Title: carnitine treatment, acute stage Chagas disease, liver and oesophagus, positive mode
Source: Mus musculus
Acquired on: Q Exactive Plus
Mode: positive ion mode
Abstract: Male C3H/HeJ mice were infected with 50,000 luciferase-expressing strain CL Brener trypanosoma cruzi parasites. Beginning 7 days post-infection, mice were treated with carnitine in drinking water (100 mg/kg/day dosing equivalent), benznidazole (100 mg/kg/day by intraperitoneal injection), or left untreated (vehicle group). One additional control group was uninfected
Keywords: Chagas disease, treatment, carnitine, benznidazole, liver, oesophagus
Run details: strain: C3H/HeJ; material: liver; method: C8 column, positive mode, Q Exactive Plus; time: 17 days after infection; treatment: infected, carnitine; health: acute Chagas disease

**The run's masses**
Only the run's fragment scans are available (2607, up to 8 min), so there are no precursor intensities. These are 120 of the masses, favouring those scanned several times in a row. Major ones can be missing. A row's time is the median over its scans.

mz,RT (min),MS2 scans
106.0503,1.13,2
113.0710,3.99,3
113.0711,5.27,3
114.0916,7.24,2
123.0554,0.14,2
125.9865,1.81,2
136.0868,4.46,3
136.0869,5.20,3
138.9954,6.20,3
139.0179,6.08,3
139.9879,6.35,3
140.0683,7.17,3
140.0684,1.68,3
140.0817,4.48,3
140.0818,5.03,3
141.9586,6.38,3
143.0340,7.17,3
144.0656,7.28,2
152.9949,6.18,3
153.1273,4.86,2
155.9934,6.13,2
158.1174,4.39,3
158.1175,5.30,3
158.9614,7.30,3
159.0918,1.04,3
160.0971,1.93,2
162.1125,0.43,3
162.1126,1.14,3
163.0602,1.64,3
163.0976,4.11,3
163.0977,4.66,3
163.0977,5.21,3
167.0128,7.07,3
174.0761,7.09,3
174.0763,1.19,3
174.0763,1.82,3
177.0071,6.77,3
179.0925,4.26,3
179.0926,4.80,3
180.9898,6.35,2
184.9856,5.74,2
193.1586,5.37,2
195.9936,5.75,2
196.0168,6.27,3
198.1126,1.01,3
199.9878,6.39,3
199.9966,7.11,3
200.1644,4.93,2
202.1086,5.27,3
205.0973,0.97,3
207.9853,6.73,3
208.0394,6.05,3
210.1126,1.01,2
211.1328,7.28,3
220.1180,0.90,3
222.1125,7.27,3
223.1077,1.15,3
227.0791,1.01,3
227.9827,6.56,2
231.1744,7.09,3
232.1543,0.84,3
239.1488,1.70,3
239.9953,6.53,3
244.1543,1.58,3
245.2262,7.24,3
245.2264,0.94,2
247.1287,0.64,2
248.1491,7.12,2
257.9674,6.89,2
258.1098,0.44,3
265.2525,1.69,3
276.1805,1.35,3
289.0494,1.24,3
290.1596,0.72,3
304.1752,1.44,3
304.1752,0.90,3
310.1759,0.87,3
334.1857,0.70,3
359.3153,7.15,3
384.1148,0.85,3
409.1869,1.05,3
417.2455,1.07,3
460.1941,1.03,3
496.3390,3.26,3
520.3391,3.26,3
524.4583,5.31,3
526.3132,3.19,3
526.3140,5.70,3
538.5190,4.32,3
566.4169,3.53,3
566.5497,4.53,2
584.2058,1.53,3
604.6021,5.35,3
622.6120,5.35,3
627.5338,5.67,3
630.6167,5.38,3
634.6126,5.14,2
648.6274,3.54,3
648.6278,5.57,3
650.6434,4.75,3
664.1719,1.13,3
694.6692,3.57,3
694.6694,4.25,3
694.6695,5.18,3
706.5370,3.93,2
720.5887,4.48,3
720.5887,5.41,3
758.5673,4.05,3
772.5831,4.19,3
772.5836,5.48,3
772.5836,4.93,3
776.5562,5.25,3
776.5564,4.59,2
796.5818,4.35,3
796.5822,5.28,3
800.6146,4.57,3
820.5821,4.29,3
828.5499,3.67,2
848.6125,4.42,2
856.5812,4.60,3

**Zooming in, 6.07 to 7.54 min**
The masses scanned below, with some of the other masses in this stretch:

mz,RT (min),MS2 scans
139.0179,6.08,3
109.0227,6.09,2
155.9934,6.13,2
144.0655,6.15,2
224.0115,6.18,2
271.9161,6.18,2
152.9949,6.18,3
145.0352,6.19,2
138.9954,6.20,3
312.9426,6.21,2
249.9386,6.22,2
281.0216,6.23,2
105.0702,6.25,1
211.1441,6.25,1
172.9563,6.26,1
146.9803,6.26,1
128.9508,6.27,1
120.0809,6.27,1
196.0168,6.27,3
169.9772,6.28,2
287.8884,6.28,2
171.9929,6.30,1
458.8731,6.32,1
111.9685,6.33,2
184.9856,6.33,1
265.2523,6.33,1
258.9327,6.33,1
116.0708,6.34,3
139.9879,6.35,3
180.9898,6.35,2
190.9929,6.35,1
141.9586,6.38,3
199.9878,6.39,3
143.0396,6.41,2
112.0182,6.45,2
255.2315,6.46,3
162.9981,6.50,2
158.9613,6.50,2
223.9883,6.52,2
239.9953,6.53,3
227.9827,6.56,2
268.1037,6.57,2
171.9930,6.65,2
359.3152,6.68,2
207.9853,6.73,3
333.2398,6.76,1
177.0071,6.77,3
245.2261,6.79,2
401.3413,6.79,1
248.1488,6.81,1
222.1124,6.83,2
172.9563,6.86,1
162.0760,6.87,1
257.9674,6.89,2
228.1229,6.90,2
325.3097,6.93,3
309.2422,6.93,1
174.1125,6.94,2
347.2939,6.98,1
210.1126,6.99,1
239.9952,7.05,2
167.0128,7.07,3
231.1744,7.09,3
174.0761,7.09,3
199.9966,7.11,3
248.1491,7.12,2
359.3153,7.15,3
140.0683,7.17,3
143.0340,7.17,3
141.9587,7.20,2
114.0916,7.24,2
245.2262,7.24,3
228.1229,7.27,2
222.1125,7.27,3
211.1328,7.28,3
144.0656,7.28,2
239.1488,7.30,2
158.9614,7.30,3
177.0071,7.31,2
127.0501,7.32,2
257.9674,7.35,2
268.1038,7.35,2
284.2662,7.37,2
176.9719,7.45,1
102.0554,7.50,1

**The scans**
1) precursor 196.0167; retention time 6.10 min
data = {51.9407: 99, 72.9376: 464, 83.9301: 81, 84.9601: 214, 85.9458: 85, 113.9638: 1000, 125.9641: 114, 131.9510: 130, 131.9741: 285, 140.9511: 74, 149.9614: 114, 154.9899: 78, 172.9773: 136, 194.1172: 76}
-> Likely inorganic or metal-containing ion. (p = 0.80)

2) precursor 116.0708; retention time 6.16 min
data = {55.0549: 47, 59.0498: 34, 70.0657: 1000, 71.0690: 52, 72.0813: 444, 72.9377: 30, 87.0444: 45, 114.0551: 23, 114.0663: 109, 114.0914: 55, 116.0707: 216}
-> [M+H]+ of C5H9NO2; best candidate, uncertain: Proline, O=C(O)C1CCCN1. (p = 0.68). Likely class: Carboxylic acids and derivatives.
Assigned peaks: m/z 55.0549 C4H7+ (loss of CH3NO2); m/z 70.0657 C4H8N+ (loss of CH2O2); m/z 72.0813 C4H10N+ (loss of CO2); m/z 87.0444 C4H7O2+ (loss of CH3N); m/z 116.0707 precursor
Candidates for C5H9NO2 [M+H]+, with the chance of each: Proline, O=C(O)C1CCCN1 0.68; 2-imino-3-methylbutanoic acid, CC(C)C(=N)C(=O)O 0.04; 2-(prop-1-enylamino)acetic acid, CC=CNCC(=O)O 0.03; not listed 0.25

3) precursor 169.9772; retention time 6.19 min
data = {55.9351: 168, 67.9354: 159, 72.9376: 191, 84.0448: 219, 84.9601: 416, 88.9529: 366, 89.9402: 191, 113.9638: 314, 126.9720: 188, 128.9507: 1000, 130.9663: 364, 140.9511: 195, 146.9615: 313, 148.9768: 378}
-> Likely inorganic or metal-containing ion. (p = 0.80)

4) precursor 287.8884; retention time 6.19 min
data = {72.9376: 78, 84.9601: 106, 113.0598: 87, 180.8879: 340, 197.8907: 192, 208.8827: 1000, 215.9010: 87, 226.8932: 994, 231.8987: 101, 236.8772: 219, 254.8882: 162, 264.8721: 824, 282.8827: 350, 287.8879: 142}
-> Likely inorganic or metal-containing ion. (p = 0.80)

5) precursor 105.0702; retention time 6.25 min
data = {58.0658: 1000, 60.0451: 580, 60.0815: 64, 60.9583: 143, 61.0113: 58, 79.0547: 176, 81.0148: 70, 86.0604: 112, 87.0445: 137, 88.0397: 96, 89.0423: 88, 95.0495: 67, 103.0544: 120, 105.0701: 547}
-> Ion formula probably C8H9+. Possibly formed in the source. Some main peaks are unassigned, so the spectrum may be mixed.

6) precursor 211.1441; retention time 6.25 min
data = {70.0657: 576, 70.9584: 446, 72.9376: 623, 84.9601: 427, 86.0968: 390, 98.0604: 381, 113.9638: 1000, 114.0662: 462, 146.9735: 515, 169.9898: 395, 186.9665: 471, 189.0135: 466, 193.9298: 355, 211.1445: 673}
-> Ion formula probably C11H19N2O2+. This scan alone may not settle the call. Some main peaks are unassigned, so the spectrum may be mixed.

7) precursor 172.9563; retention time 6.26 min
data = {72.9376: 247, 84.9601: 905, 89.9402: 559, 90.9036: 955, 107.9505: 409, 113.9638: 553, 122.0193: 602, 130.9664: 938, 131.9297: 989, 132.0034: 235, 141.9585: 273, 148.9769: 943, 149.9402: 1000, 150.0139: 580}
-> Likely inorganic or metal-containing ion. (p = 0.80)

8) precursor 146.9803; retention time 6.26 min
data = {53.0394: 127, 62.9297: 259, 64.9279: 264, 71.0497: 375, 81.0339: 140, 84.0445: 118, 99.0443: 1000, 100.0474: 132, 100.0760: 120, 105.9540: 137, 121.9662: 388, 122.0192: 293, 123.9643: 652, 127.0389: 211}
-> Likely inorganic or metal-containing ion. This scan alone may not settle the call. (p = 0.78)

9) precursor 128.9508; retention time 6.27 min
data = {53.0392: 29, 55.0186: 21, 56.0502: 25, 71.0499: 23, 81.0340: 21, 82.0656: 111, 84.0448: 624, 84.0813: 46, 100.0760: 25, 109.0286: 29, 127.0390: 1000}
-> No formula scored well. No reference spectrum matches.

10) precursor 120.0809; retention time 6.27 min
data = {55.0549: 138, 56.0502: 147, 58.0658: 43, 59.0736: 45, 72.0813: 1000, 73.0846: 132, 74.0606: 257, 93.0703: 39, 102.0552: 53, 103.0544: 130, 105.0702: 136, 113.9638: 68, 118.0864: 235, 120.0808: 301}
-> The ion is C8H10N+.

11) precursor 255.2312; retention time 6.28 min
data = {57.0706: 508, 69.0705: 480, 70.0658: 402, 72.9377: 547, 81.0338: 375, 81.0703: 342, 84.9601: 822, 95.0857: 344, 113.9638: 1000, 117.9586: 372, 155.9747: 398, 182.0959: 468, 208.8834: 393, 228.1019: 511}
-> Low-mass fragments fit 95.0857 C7H11+, 81.0703 C6H9+, 69.0705 C5H9+, 57.0706 C4H9+. No formula scored well. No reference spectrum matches.

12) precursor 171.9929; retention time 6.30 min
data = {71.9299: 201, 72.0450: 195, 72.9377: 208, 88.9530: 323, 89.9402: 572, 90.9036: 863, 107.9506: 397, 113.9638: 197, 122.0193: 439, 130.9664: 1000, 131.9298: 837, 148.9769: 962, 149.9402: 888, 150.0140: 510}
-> Reads as iron adduct ion (FeC4H8N2O2+). (p = 0.91)

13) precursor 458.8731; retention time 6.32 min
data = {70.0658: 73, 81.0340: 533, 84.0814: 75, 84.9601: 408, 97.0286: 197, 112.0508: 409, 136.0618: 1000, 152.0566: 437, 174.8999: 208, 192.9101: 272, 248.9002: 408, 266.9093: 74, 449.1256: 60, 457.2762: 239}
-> Likely inorganic or metal-containing ion. (p = 0.80)

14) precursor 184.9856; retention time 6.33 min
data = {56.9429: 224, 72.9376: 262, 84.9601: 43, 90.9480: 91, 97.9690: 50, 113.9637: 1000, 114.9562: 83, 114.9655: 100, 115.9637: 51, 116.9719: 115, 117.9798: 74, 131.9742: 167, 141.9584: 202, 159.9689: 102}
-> Likely inorganic or metal-containing ion. (p = 0.80)

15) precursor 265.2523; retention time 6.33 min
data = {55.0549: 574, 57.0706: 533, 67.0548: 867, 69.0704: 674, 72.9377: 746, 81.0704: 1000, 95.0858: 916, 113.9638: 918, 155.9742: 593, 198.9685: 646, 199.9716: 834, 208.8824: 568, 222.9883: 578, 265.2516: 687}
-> The ion is C18H33O+.

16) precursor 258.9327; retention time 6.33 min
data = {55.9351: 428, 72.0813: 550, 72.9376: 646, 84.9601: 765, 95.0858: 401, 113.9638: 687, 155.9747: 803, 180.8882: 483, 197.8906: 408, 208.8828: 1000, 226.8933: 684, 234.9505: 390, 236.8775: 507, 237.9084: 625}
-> Likely inorganic or metal-containing ion. (p = 0.65)

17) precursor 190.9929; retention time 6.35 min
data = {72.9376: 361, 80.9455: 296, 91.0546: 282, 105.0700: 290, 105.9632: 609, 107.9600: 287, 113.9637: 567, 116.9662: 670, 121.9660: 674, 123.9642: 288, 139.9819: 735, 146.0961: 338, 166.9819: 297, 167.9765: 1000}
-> Likely inorganic or metal-containing ion. (p = 0.65)

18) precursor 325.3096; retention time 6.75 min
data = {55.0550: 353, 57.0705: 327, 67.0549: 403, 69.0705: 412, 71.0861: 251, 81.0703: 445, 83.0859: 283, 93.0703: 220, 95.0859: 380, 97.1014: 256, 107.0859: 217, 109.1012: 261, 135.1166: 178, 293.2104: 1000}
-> The ion is C21H41O2+. (p = 0.95). Likely class: Fatty Acyls.
Assigned peaks: m/z 55.0550 C4H7+; m/z 57.0705 C4H9+; m/z 67.0549 C5H7+; m/z 69.0705 C5H9+; m/z 71.0861 C5H11+; m/z 81.0703 C6H9+; m/z 83.0859 C6H11+; m/z 93.0703 C7H9+; m/z 95.0859 C7H11+; m/z 97.1014 C7H13+; m/z 107.0859 C8H11+; m/z 109.1012 C8H13+; m/z 135.1166 C10H15+

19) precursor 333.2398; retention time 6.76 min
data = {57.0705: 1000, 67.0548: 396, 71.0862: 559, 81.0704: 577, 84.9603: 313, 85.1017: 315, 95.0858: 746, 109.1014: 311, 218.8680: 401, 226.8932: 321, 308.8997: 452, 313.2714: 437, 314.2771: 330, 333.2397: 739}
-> Ion formula probably C19H34NaO3+. This ion alone may not settle the call. (p = 0.75).
Assigned peaks: m/z 57.0705 C4H9+; m/z 67.0548 C5H7+; m/z 71.0862 C5H11+; m/z 81.0704 C6H9+; m/z 85.1017 C6H13+; m/z 95.0858 C7H11+; m/z 109.1014 C8H13+; m/z 333.2397 precursor

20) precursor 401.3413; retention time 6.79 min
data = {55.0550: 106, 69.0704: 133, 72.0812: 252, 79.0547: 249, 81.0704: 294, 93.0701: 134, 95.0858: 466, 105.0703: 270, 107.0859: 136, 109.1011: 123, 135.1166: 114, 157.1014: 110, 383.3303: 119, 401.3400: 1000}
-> Likely formula C27H44O2 ([M+H]+, ion C27H45O2+). (p = 0.88). Likely class: Steroids and steroid derivatives.
Assigned peaks: m/z 55.0550 C4H7+; m/z 69.0704 C5H9+; m/z 79.0547 C6H7+; m/z 81.0704 C6H9+; m/z 93.0701 C7H9+; m/z 95.0858 C7H11+; m/z 105.0703 C8H9+; m/z 107.0859 C8H11+; m/z 109.1011 C8H13+; m/z 135.1166 C10H15+; m/z 157.1014 C12H13+; m/z 383.3303 C27H43O+ (loss of H2O); m/z 401.3400 precursor
Candidates for C27H44O2 [M+H]+, with the chance of each: 7-Oxocholesterol, CC(C)CCCC(C)C1CCC2C3C(=O)C=C4CC(O)CCC4(C)C3CCC12C 0.31; alfacalcidol, C=C1C(=CC=C2CCCC3(C)C2CCC3C(C)CCCC(C)C)CC(O)CC1O 0.12; 5.alpha.Cholest-7-ene-3.beta.ol-6-one, CC(C)CCCC(C)C1CCC2C3=CC(=O)C4CC(O)CCC4(C)C3CCC21C 0.10; CC(C)CCCC(C)C1CCC2C3CCC4C(O)C(=O)C=CC4(C)C3CCC12C 0.09; CC(C)CCCC(C)C1CCC2C3CCC4CC(=O)C(=O)CC4(C)C3CCC12C 0.04; not listed 0.34

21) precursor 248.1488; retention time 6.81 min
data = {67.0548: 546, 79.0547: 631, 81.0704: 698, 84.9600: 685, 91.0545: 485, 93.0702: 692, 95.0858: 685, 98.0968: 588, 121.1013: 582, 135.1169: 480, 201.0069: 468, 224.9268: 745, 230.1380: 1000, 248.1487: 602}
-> Ion formula probably C11H22NO5+. This scan alone may not settle the call. (p = 0.84).
Assigned peaks: m/z 67.0548 C5H7+; m/z 79.0547 C6H7+; m/z 81.0704 C6H9+; m/z 91.0545 C7H7+; m/z 93.0702 C7H9+; m/z 95.0858 C7H11+; m/z 98.0968 C6H12N+; m/z 121.1013 C9H13+; m/z 135.1169 C10H15+; m/z 230.1380 C11H20NO4+ (loss of H2O); m/z 248.1487 precursor

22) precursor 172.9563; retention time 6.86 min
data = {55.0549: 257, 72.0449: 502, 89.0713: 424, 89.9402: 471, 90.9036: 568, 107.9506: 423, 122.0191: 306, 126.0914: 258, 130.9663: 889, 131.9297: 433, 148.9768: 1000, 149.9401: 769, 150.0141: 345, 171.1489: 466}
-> Likely inorganic or metal-containing ion. (p = 0.80)

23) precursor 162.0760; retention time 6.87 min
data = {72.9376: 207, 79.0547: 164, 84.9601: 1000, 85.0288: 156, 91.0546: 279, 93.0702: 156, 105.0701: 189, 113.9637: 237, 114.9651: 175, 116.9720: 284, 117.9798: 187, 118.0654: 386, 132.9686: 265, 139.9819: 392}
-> The ion is C6H12NO4+. This ion alone may not settle the call. Some main peaks are unassigned, so the spectrum may be mixed.

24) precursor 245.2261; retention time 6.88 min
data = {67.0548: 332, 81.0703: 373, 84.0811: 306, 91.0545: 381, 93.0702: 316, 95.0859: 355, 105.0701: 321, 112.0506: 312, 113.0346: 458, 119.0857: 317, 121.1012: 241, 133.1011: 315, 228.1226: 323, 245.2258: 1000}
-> Low-mass fragments fit 133.1011 C10H13+, 121.1012 C9H13+, 119.0857 C9H11+, 105.0701 C8H9+, 95.0859 C7H11+, 93.0702 C7H9+, 91.0545 C7H7+, 81.0703 C6H9+, 67.0548 C5H7+. No formula scored well. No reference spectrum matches.

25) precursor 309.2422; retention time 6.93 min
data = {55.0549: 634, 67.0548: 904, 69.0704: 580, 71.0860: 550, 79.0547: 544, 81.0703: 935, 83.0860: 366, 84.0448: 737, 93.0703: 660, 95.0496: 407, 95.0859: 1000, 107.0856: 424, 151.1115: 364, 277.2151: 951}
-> A weak lead: FA 18:3;O methyl ester, C19H32O3, [M+H]+. (p = 0.62).
Assigned peaks: m/z 55.0549 C4H7+; m/z 67.0548 C5H7+; m/z 69.0704 C5H9+; m/z 71.0860 C5H11+; m/z 79.0547 C6H7+; m/z 81.0703 C6H9+; m/z 83.0860 C6H11+; m/z 93.0703 C7H9+; m/z 95.0496 C6H7O+; m/z 95.0859 C7H11+; m/z 107.0856 C8H11+; m/z 151.1115 C10H15O+

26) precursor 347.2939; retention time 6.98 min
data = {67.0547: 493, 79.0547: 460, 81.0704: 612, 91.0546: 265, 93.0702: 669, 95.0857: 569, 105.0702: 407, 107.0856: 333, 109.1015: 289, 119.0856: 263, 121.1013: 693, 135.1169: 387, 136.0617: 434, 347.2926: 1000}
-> Formula candidates: C23H39O2+ 0.86. Under C23H39O2+: fragment formulas: 135.1169 C10H15+, 121.1013 C9H13+, 119.0856 C9H11+, 109.1015 C8H13+, 107.0856 C8H11+, 105.0702 C8H9+, 95.0857 C7H11+, 93.0702 C7H9+, 91.0546 C7H7+, 81.0704 C6H9+, 79.0547 C6H7+, 67.0547 C5H7+. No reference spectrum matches.

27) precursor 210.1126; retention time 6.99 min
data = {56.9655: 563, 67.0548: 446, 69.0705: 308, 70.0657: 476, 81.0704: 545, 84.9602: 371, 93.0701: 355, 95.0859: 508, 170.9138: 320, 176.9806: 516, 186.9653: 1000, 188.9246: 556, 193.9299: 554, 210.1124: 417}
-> Ion formula probably C11H16NO3+. This ion alone may not settle the call. (p = 0.78).
Assigned peaks: m/z 67.0548 C5H7+; m/z 69.0705 C5H9+; m/z 70.0657 C4H8N+; m/z 81.0704 C6H9+; m/z 93.0701 C7H9+; m/z 95.0859 C7H11+; m/z 210.1124 precursor

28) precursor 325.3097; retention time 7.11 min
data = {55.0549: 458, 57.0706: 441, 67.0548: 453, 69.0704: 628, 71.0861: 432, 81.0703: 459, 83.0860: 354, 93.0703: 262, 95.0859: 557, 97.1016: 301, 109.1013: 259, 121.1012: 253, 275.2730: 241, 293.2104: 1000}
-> The ion is C21H41O2+. (p = 0.95). Likely class: Fatty Acyls.
Assigned peaks: m/z 55.0549 C4H7+; m/z 57.0706 C4H9+; m/z 67.0548 C5H7+; m/z 69.0704 C5H9+; m/z 71.0861 C5H11+; m/z 81.0703 C6H9+; m/z 83.0860 C6H11+; m/z 93.0703 C7H9+; m/z 95.0859 C7H11+; m/z 97.1016 C7H13+; m/z 109.1013 C8H13+; m/z 121.1012 C9H13+; m/z 275.2730 C20H35+

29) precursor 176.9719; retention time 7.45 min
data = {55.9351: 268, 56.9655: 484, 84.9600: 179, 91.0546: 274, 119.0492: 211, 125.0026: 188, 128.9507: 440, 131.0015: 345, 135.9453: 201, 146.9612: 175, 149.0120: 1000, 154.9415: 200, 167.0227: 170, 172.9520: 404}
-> Reads as iron adduct ion (FeC4H6N2ONa+). (p = 0.92)

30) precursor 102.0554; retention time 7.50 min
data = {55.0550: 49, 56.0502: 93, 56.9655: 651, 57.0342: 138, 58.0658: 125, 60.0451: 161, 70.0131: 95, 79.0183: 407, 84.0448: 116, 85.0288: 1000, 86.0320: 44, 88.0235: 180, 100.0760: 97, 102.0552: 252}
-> Ion formula probably C4H8NO2+. (p = 0.67).
Assigned peaks: m/z 56.0502 C3H6N+ (loss of CH2O2); m/z 57.0342 C3H5O+ (loss of CH3NO); m/z 58.0658 C3H8N+ (loss of CO2); m/z 60.0451 C2H6NO+ (loss of C2H2O); m/z 84.0448 C4H6NO+ (loss of H2O); m/z 85.0288 C4H5O2+ (loss of NH3); m/z 102.0552 precursor

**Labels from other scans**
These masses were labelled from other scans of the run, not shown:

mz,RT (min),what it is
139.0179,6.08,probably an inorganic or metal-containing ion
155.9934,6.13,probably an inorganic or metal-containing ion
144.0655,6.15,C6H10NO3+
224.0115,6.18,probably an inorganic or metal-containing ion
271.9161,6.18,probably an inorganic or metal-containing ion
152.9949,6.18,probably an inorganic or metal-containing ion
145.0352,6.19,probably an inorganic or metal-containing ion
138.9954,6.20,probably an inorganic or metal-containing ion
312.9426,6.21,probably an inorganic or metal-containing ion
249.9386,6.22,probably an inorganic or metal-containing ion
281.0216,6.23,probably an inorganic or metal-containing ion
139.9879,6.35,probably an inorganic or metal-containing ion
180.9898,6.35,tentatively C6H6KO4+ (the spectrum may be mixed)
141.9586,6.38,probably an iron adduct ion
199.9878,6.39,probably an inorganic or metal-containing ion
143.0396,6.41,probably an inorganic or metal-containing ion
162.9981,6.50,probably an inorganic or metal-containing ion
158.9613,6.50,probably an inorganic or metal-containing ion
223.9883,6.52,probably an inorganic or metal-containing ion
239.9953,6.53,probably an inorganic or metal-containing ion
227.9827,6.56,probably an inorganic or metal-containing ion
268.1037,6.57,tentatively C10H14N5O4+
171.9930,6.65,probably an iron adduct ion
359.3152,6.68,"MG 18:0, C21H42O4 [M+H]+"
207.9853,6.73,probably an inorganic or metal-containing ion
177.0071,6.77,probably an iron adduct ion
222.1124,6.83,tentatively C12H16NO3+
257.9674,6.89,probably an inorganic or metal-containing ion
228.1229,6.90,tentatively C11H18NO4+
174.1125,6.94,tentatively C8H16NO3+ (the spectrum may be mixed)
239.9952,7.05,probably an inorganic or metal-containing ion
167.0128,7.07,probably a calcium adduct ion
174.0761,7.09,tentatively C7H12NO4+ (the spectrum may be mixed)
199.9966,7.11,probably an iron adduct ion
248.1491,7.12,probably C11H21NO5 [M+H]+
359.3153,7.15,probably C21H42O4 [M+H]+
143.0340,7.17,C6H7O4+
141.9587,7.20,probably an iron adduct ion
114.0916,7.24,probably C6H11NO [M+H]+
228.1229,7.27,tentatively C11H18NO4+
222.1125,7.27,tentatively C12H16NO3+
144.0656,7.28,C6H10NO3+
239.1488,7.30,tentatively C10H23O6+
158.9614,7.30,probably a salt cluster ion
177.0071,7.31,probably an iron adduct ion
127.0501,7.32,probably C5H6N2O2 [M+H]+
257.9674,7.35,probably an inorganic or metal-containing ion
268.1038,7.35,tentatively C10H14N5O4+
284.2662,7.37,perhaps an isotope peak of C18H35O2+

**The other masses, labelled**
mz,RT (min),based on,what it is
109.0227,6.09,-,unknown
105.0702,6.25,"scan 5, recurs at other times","tentatively C8H9+ (the spectrum may be mixed) (perhaps background, or a peak's tail)"
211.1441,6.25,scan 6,tentatively C11H19N2O2+ (the spectrum may be mixed)
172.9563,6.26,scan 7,probably an inorganic or metal-containing ion
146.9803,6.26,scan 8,probably an inorganic or metal-containing ion
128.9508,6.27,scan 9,unknown
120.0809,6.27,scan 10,probably C8H10N+
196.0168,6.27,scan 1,probably an inorganic or metal-containing ion
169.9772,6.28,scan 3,probably an inorganic or metal-containing ion
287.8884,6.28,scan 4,probably an inorganic or metal-containing ion
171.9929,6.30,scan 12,probably an iron adduct ion
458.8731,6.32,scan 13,probably an inorganic or metal-containing ion
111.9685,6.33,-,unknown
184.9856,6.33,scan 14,probably an inorganic or metal-containing ion
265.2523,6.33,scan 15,probably C18H33O+
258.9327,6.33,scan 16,probably an inorganic or metal-containing ion
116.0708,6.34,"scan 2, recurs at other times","tentatively Proline, C5H9NO2 [M+H]+ (perhaps background, or a peak's tail)"
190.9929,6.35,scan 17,probably an inorganic or metal-containing ion
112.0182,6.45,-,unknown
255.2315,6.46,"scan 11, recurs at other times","unknown (perhaps background, or a peak's tail)"
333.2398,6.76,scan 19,tentatively C19H34NaO3+
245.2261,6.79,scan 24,unknown
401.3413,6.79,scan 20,probably C27H44O2 [M+H]+
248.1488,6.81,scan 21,tentatively C11H22NO5+
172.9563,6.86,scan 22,probably an inorganic or metal-containing ion
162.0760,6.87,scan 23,probably C6H12NO4+ (the spectrum may be mixed)
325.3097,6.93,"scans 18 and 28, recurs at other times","C21H41O2+ (perhaps background, or a peak's tail)"
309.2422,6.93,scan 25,"tentatively FA 18:3;O methyl ester, C19H32O3 [M+H]+"
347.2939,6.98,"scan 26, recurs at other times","unknown (perhaps background, or a peak's tail)"
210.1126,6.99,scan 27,tentatively C11H16NO3+
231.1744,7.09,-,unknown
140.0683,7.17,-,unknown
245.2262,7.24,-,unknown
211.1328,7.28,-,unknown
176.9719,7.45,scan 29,probably an iron adduct ion
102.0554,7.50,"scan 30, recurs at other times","tentatively C4H8NO2+ (perhaps background, or a peak's tail)"